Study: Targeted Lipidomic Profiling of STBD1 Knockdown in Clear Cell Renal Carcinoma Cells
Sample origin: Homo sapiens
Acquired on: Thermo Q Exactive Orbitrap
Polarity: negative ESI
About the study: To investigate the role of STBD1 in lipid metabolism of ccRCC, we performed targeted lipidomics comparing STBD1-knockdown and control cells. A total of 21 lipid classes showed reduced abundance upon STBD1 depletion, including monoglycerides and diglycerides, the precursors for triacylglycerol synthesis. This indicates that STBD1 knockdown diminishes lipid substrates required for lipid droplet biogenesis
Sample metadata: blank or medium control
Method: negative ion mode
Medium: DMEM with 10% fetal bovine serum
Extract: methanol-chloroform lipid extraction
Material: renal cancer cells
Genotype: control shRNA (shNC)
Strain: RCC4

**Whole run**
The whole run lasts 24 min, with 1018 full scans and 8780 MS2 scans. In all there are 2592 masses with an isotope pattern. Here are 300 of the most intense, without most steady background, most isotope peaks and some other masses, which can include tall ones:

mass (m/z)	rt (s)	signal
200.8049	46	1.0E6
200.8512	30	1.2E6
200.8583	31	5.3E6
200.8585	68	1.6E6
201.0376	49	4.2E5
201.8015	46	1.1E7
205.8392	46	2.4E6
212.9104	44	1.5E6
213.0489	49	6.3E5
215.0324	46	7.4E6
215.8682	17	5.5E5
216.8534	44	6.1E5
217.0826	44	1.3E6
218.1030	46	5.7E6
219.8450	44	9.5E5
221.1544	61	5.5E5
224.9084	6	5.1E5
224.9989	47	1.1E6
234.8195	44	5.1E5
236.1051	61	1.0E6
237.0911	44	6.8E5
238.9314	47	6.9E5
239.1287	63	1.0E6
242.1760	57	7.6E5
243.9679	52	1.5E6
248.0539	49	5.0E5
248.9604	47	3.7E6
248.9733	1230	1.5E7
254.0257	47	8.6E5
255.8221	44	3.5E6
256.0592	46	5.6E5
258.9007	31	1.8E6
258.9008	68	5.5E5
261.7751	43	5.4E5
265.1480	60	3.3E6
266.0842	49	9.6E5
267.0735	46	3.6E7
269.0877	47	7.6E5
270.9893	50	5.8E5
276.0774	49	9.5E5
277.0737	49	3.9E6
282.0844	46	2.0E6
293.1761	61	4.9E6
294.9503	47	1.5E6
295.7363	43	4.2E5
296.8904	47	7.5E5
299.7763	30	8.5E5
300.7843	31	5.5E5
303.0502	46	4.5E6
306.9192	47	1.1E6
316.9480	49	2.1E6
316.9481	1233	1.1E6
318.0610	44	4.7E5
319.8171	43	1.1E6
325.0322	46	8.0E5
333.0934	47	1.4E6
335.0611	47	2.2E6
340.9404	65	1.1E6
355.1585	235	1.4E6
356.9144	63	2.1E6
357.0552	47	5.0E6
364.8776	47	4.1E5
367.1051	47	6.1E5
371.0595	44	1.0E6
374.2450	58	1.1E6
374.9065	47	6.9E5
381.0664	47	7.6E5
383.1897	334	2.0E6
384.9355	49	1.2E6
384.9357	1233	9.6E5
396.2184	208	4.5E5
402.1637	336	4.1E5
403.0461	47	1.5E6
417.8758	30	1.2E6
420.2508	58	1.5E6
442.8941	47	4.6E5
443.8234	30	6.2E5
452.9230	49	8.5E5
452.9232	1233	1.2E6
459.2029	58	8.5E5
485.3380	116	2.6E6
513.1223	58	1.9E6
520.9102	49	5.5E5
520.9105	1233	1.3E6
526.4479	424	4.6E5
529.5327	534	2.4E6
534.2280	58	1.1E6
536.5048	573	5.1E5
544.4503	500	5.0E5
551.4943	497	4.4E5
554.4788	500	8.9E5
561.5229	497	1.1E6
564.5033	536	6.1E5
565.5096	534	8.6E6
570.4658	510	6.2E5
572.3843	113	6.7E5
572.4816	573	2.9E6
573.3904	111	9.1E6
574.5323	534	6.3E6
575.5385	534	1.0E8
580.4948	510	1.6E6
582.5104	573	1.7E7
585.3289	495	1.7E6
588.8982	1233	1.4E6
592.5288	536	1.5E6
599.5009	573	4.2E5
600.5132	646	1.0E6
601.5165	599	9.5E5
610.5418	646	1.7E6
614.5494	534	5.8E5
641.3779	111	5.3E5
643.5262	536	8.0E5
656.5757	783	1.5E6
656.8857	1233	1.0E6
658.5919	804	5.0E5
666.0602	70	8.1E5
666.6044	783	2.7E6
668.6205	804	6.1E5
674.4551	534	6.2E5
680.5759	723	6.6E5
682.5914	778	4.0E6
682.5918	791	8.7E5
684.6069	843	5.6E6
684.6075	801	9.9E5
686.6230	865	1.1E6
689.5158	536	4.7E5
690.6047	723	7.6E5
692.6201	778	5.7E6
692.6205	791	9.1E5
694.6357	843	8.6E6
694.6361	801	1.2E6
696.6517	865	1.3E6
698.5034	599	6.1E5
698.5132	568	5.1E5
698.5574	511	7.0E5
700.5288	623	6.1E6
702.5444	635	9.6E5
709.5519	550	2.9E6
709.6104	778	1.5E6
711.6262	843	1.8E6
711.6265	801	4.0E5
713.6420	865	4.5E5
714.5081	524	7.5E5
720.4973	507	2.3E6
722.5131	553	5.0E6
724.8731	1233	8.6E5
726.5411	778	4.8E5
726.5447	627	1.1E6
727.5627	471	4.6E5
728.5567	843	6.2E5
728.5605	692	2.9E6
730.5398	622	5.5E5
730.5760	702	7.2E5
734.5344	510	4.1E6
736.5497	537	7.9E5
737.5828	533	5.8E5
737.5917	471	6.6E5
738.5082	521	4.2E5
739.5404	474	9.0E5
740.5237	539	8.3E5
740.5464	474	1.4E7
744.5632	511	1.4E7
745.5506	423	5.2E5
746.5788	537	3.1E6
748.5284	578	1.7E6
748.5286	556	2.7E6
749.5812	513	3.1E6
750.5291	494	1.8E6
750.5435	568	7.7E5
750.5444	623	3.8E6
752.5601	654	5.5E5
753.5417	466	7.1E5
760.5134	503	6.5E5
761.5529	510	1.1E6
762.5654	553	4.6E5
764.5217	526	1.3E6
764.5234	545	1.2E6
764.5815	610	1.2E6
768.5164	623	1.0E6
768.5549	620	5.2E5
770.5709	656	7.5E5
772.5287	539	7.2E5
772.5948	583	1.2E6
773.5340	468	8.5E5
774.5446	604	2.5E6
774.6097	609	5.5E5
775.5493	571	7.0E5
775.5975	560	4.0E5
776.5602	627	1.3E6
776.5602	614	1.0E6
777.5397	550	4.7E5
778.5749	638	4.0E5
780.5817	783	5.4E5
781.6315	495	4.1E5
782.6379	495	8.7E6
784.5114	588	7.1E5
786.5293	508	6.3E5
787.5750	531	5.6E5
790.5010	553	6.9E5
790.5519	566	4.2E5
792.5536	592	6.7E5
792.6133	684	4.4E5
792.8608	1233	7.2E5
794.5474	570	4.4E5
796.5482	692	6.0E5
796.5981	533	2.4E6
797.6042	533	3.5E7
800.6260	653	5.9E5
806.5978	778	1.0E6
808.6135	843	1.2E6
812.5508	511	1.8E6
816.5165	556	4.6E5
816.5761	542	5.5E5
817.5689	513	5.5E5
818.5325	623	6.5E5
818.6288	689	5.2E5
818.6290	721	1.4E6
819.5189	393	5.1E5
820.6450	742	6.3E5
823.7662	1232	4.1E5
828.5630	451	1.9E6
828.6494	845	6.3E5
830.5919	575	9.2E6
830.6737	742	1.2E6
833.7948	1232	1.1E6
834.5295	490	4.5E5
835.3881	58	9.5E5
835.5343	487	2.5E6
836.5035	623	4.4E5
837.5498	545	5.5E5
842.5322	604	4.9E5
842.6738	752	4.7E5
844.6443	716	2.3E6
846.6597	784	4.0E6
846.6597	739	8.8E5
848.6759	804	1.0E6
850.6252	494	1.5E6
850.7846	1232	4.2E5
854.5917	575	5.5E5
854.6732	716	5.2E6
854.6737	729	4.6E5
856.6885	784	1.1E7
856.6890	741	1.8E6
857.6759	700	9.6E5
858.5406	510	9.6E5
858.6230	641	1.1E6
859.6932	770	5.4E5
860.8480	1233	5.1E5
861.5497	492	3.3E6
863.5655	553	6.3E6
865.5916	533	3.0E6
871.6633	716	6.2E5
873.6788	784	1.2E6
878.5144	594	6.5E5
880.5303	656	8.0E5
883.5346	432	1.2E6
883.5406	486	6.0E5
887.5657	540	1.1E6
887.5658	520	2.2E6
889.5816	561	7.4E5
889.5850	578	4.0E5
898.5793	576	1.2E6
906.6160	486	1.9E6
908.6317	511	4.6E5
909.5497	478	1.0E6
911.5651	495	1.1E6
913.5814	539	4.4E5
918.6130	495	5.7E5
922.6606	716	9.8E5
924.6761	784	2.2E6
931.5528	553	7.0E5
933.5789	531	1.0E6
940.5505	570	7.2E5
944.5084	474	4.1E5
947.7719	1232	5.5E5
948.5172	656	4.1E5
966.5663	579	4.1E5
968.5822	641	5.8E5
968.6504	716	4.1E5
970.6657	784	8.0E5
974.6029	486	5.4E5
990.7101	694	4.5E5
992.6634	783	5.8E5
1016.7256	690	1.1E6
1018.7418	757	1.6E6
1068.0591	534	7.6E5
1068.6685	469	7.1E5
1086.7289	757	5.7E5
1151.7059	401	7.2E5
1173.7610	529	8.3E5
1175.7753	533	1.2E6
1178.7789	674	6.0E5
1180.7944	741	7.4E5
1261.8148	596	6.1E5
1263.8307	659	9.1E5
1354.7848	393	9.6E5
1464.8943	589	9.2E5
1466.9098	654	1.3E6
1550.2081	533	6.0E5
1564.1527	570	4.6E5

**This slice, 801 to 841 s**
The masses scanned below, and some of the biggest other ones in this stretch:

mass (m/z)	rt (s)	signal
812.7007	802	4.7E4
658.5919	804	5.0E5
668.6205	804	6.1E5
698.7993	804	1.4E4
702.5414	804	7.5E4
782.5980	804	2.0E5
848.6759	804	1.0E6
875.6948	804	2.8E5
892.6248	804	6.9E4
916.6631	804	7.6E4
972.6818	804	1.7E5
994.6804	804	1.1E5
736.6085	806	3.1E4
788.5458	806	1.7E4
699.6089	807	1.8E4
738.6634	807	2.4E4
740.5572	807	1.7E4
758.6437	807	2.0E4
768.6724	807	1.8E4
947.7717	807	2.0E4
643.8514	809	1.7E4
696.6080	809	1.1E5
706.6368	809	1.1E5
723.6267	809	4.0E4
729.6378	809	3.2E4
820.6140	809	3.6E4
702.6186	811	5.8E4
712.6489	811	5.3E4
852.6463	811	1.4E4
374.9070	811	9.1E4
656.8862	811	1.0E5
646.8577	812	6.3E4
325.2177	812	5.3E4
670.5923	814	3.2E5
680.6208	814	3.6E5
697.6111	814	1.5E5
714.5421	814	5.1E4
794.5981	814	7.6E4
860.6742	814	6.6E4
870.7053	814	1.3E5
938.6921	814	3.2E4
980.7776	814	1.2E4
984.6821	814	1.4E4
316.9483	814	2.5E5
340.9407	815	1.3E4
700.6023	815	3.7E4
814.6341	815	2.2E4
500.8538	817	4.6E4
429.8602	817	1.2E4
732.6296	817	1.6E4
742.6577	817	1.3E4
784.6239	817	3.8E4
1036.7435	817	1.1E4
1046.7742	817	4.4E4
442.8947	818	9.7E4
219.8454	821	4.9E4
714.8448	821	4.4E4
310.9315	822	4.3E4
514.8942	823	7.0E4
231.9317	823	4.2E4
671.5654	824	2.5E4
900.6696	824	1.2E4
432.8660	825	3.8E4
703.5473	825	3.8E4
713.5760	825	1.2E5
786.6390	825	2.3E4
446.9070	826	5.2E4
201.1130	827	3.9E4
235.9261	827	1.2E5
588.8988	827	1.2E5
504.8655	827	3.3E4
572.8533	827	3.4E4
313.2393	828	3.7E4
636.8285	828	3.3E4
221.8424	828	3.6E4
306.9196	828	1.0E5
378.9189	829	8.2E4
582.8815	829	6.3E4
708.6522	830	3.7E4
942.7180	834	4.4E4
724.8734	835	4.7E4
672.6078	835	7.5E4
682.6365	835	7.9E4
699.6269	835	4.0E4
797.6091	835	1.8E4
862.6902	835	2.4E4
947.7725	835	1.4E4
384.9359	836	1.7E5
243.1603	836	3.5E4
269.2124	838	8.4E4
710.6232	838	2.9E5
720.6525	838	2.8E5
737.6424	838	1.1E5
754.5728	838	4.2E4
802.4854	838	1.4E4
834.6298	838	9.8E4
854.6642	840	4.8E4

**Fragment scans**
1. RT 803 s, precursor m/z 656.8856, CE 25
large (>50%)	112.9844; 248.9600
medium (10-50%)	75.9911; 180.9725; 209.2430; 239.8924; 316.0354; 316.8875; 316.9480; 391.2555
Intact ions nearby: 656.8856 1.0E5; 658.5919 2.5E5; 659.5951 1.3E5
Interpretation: Likely inorganic or metal-containing ion. Estimated probability 0.80.

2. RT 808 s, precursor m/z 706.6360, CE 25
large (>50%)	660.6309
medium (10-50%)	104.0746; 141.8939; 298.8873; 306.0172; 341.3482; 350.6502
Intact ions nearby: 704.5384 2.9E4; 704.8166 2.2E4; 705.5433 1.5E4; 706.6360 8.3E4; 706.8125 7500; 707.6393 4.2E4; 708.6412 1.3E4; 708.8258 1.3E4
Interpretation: Ion formula probably C44H84NO5-.

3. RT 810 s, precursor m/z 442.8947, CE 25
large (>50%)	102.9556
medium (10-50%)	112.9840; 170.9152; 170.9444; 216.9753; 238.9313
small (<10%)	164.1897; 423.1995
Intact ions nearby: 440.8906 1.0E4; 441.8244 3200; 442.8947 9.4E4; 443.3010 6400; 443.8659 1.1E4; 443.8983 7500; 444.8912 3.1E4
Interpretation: Likely inorganic or metal-containing ion. Estimated probability 0.80.

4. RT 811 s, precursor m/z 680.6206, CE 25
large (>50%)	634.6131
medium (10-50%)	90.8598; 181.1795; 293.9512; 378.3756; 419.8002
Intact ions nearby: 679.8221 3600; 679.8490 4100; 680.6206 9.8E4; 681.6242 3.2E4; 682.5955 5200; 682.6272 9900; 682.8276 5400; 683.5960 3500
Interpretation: Ion formula probably C42H82NO5-. Estimated probability 0.87. Class: Sphingolipids.
Annotated peaks: 634.6131: C41H80NO3- (loss of CH2O2)

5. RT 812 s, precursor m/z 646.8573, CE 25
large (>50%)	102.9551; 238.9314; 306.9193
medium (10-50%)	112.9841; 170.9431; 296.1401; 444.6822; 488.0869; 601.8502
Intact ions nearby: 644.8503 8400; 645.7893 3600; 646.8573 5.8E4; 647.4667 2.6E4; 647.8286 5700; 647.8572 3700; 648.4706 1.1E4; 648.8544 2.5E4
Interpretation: Likely inorganic or metal-containing ion. Estimated probability 0.80.

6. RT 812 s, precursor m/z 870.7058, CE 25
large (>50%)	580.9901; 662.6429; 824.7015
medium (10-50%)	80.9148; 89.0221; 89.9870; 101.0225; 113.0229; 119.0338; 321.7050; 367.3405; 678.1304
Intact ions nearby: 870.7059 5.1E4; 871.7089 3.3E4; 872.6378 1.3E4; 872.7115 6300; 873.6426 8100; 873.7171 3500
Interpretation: Ion formula probably C50H96NO10-. This scan alone may not settle the call. Some main peaks are unassigned, so the spectrum may be mixed.

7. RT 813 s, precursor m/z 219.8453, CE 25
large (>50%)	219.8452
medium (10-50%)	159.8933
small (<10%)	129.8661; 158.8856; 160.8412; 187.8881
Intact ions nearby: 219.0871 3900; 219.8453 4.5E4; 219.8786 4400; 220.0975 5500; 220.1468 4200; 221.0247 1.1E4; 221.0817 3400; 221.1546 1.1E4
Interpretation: Likely inorganic or metal-containing ion. Estimated probability 0.80.

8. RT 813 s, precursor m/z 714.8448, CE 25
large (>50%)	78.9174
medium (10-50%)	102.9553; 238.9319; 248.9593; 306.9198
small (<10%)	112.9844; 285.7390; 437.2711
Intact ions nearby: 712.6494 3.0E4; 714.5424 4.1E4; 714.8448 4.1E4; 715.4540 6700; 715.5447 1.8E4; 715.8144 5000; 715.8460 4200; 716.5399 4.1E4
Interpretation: Reads as salt cluster ion (C10H10O20ClNa10-). This scan alone may not settle the call. Estimated probability 0.76.

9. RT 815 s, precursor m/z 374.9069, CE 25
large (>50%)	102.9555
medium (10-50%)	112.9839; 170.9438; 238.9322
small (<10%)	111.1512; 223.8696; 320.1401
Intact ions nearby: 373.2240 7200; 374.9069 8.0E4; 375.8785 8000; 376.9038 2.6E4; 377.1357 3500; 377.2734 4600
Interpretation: Reads as salt cluster ion (C5H5O10ClNa5-). Estimated probability 0.97.

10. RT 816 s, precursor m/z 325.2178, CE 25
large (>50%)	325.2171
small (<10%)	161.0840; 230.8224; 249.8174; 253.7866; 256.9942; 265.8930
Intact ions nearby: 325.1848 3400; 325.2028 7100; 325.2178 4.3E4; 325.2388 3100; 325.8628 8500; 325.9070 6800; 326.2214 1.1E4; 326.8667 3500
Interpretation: Ion formula probably C22H29O2-. This scan alone may not settle the call.

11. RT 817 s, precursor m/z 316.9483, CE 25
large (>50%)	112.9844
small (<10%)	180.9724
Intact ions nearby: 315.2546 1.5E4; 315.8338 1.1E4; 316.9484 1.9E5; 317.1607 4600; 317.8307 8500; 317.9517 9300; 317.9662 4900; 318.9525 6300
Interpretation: Likely inorganic or metal-containing ion. This scan alone may not settle the call. Estimated probability 0.78.

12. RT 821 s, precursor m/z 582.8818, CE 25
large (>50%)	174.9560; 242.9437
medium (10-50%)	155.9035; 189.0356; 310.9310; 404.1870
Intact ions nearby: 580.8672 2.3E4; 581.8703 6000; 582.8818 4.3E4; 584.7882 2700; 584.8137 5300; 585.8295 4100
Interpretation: Likely inorganic or metal-containing ion. Estimated probability 0.80.

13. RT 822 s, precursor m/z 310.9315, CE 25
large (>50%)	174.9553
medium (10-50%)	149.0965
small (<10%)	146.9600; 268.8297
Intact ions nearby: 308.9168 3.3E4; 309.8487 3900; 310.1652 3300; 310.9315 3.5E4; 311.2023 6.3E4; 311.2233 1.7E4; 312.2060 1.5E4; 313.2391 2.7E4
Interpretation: Likely inorganic or metal-containing ion. Estimated probability 0.65. The spectrum may be mixed.

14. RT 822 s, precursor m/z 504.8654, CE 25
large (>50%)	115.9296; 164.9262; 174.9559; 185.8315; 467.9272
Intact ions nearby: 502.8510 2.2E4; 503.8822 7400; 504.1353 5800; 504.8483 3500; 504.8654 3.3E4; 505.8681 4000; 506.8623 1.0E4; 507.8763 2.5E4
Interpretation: Likely inorganic or metal-containing ion. Estimated probability 0.65.

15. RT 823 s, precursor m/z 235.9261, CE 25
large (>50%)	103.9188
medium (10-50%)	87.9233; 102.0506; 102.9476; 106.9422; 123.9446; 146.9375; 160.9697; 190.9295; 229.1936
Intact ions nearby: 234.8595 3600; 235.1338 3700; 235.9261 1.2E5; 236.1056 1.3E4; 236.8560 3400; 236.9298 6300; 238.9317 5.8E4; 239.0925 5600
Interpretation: Likely inorganic or metal-containing ion. Estimated probability 0.80.

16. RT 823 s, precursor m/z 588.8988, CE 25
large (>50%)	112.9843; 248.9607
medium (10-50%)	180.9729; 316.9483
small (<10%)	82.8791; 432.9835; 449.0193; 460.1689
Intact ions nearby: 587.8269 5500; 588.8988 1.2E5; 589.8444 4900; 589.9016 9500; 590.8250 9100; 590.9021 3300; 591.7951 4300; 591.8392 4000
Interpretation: Likely inorganic or metal-containing ion. Estimated probability 0.80.

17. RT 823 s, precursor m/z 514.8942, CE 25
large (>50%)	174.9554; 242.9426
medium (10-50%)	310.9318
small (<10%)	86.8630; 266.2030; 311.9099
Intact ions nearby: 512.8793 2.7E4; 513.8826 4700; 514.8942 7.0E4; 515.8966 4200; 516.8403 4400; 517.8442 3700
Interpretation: Likely inorganic or metal-containing ion. Estimated probability 0.80.

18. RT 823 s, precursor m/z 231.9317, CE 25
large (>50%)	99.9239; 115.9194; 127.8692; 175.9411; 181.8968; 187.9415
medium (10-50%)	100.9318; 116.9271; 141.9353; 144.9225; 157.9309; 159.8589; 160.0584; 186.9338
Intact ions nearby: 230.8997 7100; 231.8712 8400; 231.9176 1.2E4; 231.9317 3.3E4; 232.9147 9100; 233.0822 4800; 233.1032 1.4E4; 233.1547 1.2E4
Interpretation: Likely inorganic or metal-containing ion. Estimated probability 0.80.

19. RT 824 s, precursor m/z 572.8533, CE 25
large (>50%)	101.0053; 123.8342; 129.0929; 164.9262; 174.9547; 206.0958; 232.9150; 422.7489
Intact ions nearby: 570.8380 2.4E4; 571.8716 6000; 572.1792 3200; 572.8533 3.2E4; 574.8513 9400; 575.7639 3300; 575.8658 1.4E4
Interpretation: Likely inorganic or metal-containing ion. Estimated probability 0.65.

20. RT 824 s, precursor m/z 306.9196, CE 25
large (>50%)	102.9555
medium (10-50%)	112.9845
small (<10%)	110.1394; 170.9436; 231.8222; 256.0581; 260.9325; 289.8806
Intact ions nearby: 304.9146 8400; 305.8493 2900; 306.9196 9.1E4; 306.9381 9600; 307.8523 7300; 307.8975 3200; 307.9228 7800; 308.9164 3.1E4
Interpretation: Likely inorganic or metal-containing ion. Estimated probability 0.80.

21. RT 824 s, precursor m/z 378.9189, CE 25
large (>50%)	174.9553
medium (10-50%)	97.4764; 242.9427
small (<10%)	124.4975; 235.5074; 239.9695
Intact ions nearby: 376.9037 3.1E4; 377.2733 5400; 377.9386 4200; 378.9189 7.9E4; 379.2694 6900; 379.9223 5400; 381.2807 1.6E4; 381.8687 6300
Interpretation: Likely inorganic or metal-containing ion. This scan alone may not settle the call. Estimated probability 0.78.

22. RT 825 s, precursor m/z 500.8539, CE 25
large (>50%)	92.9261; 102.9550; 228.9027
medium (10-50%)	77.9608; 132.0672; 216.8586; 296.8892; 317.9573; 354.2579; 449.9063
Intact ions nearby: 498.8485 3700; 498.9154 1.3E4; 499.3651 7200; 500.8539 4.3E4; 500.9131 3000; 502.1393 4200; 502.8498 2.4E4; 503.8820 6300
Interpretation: Likely inorganic or metal-containing ion. Estimated probability 0.80.

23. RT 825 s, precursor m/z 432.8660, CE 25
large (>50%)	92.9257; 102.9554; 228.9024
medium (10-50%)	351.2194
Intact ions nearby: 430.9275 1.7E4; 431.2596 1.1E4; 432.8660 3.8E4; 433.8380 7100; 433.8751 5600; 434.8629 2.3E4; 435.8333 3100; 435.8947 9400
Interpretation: Likely inorganic or metal-containing ion. Estimated probability 0.80.

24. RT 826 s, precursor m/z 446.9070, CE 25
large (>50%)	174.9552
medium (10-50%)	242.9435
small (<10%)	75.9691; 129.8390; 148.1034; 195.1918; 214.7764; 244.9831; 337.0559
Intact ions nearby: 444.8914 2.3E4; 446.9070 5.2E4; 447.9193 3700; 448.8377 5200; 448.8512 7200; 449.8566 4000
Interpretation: Likely inorganic or metal-containing ion. Estimated probability 0.65.

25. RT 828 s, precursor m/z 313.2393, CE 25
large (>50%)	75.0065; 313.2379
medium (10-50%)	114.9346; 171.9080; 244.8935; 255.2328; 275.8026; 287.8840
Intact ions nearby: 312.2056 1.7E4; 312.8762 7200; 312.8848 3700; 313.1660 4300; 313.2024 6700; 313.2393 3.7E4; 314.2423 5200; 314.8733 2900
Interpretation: Composition C18H33O4-; not identified further. This scan alone may not settle the call. Some main peaks are unassigned, so the spectrum may be mixed.

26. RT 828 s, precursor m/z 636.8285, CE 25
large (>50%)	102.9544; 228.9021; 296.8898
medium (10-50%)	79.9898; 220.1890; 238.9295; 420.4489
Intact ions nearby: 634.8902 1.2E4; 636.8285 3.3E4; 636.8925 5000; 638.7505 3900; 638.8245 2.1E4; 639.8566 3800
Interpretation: Likely inorganic or metal-containing ion. Estimated probability 0.65.

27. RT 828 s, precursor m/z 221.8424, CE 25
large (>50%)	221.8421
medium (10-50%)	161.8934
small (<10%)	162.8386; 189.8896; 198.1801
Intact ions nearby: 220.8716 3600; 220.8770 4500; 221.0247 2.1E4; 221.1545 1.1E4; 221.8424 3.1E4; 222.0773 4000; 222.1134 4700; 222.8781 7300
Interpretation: Likely inorganic or metal-containing ion. Estimated probability 0.65.

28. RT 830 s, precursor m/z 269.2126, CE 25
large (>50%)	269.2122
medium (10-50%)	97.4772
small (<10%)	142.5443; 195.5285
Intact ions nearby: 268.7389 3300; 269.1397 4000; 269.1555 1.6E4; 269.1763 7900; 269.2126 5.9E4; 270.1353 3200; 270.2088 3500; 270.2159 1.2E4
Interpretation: Ion formula probably C16H29O3-. This scan alone may not settle the call.

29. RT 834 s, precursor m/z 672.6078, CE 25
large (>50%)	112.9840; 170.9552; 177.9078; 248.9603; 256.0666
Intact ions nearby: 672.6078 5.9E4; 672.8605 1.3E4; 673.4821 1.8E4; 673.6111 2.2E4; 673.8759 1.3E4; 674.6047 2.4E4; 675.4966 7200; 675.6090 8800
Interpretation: Likely inorganic or metal-containing ion. Estimated probability 0.65.

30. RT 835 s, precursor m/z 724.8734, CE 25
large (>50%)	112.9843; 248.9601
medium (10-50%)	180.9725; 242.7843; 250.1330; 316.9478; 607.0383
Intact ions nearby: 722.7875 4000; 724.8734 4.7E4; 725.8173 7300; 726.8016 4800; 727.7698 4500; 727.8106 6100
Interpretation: Reads as salt cluster ion (C11H7O18F6Na8-). Estimated probability 0.87.

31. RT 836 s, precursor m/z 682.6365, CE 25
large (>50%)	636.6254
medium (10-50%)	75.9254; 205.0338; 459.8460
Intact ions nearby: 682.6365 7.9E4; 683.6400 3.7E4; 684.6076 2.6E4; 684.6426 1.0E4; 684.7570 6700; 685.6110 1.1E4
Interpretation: Ion formula probably C42H84NO5-.

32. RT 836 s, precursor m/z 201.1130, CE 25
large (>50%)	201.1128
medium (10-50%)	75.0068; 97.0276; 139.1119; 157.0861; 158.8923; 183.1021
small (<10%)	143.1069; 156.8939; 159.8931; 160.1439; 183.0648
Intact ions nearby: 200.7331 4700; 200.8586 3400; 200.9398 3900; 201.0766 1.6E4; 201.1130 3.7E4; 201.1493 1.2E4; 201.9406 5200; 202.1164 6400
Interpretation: Ion formula probably C10H17O4-. The call may need more than this one scan. The spectrum may be mixed.

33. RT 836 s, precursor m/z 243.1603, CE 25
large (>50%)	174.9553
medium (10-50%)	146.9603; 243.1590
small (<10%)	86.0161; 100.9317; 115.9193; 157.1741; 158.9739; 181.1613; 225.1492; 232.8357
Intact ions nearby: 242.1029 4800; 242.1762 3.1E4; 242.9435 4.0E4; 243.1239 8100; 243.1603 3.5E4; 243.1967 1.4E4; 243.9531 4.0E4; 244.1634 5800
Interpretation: Ion formula probably C13H23O4-. Some main peaks are unassigned, so the spectrum may be mixed. The spectrum may be mixed.

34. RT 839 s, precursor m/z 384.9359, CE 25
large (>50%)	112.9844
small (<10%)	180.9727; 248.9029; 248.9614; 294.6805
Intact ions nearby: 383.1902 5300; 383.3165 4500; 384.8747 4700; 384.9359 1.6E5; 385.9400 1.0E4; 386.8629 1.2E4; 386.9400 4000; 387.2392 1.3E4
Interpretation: Reads as salt cluster ion (C6O6F9Na2-). Estimated probability 0.96.

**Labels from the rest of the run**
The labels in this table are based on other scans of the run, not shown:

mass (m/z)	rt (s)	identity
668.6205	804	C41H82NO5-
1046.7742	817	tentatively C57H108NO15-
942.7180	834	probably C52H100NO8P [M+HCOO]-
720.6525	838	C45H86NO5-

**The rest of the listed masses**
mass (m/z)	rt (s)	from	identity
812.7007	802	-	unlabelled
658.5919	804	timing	probably [M+Cl]- of the molecule that gives 668.6205 (C40H81NO3)
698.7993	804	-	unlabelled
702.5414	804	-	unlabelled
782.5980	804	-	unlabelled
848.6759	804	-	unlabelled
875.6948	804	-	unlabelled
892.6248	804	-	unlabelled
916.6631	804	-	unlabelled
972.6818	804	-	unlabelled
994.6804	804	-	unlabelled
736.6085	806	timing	probably [M+HCOO+HCOONa]- of the molecule that gives 668.6205 (C40H81NO3)
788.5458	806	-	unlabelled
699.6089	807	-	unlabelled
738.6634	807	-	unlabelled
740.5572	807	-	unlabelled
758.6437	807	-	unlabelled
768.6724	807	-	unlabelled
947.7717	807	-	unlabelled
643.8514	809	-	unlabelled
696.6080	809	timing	probably [M+Cl]- of the molecule that gives 706.6368 (tentatively C43H83NO3)
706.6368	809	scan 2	tentatively C44H84NO5-, which with 696.6080 and 723.6267 fits [M+HCOO]- of C43H83NO3
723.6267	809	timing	probably [M+NO3]- of the molecule that gives 706.6368 (tentatively C43H83NO3)
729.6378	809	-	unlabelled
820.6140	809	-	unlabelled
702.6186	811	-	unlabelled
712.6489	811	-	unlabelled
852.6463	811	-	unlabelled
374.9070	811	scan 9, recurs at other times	probably a salt cluster ion (perhaps background, or a peak's tail)
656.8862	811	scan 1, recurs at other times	probably an inorganic or metal-containing ion (perhaps background, or a peak's tail)
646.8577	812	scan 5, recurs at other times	probably an inorganic or metal-containing ion (perhaps background, or a peak's tail)
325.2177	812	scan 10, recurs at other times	tentatively C22H29O2- (perhaps background, or a peak's tail)
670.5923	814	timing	probably [M+Cl]- of the molecule that gives 680.6208 (tentatively C41H81NO3)
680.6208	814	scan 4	tentatively C42H82NO5-, which with 670.5923 and 697.6111 fits [M+HCOO]- of C41H81NO3
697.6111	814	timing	probably [M+NO3]- of the molecule that gives 680.6208 (tentatively C41H81NO3)
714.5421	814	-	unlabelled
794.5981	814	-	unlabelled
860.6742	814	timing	probably [M+Cl]- of the molecule that gives 870.7053 (tentatively C49H95NO8)
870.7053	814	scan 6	tentatively C50H96NO10- (the spectrum may be mixed), which with 860.6742 and 938.6921 fits [M+HCOO]- of C49H95NO8
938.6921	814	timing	probably [M+HCOO+HCOONa]- of the molecule that gives 870.7053 (tentatively C49H95NO8)
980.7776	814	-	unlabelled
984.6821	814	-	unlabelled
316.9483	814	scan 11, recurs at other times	probably an inorganic or metal-containing ion (perhaps background, or a peak's tail)
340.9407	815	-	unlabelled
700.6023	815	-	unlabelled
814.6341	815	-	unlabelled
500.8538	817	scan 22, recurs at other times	probably an inorganic or metal-containing ion (perhaps background, or a peak's tail)
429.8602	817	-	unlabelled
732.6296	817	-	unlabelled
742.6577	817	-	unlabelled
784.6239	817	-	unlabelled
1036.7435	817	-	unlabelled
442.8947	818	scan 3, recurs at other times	probably an inorganic or metal-containing ion (perhaps background, or a peak's tail)
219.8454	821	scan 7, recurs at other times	probably an inorganic or metal-containing ion (perhaps background, or a peak's tail)
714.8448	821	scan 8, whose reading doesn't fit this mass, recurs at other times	unlabelled (perhaps background, or a peak's tail)
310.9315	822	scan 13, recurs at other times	probably an inorganic or metal-containing ion (perhaps background, or a peak's tail)
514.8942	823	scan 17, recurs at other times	probably an inorganic or metal-containing ion (perhaps background, or a peak's tail)
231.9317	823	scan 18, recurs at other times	probably an inorganic or metal-containing ion (perhaps background, or a peak's tail)
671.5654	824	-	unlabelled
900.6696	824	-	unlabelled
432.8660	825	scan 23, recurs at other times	probably an inorganic or metal-containing ion (perhaps background, or a peak's tail)
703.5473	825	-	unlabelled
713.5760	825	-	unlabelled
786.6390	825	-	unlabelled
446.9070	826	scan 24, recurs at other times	probably an inorganic or metal-containing ion (perhaps background, or a peak's tail)
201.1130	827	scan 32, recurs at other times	tentatively C10H17O4- (the spectrum may be mixed) (perhaps background, or a peak's tail)
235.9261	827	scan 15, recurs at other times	probably an inorganic or metal-containing ion (perhaps background, or a peak's tail)
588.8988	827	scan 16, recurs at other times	probably an inorganic or metal-containing ion (perhaps background, or a peak's tail)
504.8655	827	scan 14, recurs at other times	probably an inorganic or metal-containing ion (perhaps background, or a peak's tail)
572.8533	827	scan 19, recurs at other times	probably an inorganic or metal-containing ion (perhaps background, or a peak's tail)
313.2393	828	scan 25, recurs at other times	probably C18H33O4- (the spectrum may be mixed) (perhaps background, or a peak's tail)
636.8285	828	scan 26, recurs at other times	probably an inorganic or metal-containing ion (perhaps background, or a peak's tail)
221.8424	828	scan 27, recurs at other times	probably an inorganic or metal-containing ion (perhaps background, or a peak's tail)
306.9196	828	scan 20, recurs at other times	probably an inorganic or metal-containing ion (perhaps background, or a peak's tail)
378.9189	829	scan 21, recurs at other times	probably an inorganic or metal-containing ion (perhaps background, or a peak's tail)
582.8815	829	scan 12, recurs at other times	probably an inorganic or metal-containing ion (perhaps background, or a peak's tail)
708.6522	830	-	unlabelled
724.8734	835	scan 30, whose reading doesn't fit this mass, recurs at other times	unlabelled (perhaps background, or a peak's tail)
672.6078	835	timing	probably [M+Cl]- of the molecule that gives 682.6365 (tentatively C41H83NO3)
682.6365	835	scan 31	tentatively C42H84NO5-, which with 672.6078 and 699.6269 fits [M+HCOO]- of C41H83NO3
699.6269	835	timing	probably [M+NO3]- of the molecule that gives 682.6365 (tentatively C41H83NO3)
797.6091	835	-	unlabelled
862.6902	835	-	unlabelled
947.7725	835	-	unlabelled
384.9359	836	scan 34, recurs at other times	probably a salt cluster ion (perhaps background, or a peak's tail)
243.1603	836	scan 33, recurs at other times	tentatively C13H23O4- (the spectrum may be mixed) (perhaps background, or a peak's tail)
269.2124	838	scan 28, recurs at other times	tentatively C16H29O3- (perhaps background, or a peak's tail)
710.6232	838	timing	probably [M+Cl]- of the molecule that gives 720.6525 (C44H85NO3)
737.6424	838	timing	probably [M+NO3]- of the molecule that gives 720.6525 (C44H85NO3)
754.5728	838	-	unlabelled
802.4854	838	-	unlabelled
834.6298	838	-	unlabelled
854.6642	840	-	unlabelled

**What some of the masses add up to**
- At 804 s, 3 masses probably come from one molecule, C40H81NO3: 668.6205 [M+HCOO]-, 658.5919 [M+Cl]- and 736.6085 [M+HCOO+HCOONa]-.
- At 809 s, 3 masses probably come from one molecule, C43H83NO3: 706.6368 [M+HCOO]-, 696.6080 [M+Cl]- and 723.6267 [M+NO3]-.
- At 814 s, 3 masses probably come from one molecule, C41H81NO3: 680.6208 [M+HCOO]-, 670.5923 [M+Cl]- and 697.6111 [M+NO3]-.
- At 814 s, 3 masses probably come from one molecule, C49H95NO8: 870.7053 [M+HCOO]-, 860.6742 [M+Cl]- and 938.6921 [M+HCOO+HCOONa]-.
- At 835 s, 3 masses probably come from one molecule, C41H83NO3: 682.6365 [M+HCOO]-, 672.6078 [M+Cl]- and 699.6269 [M+NO3]-.
- At 838 s, 3 masses probably come from one molecule, C44H85NO3: 720.6525 [M+HCOO]-, 710.6232 [M+Cl]- and 737.6424 [M+NO3]-.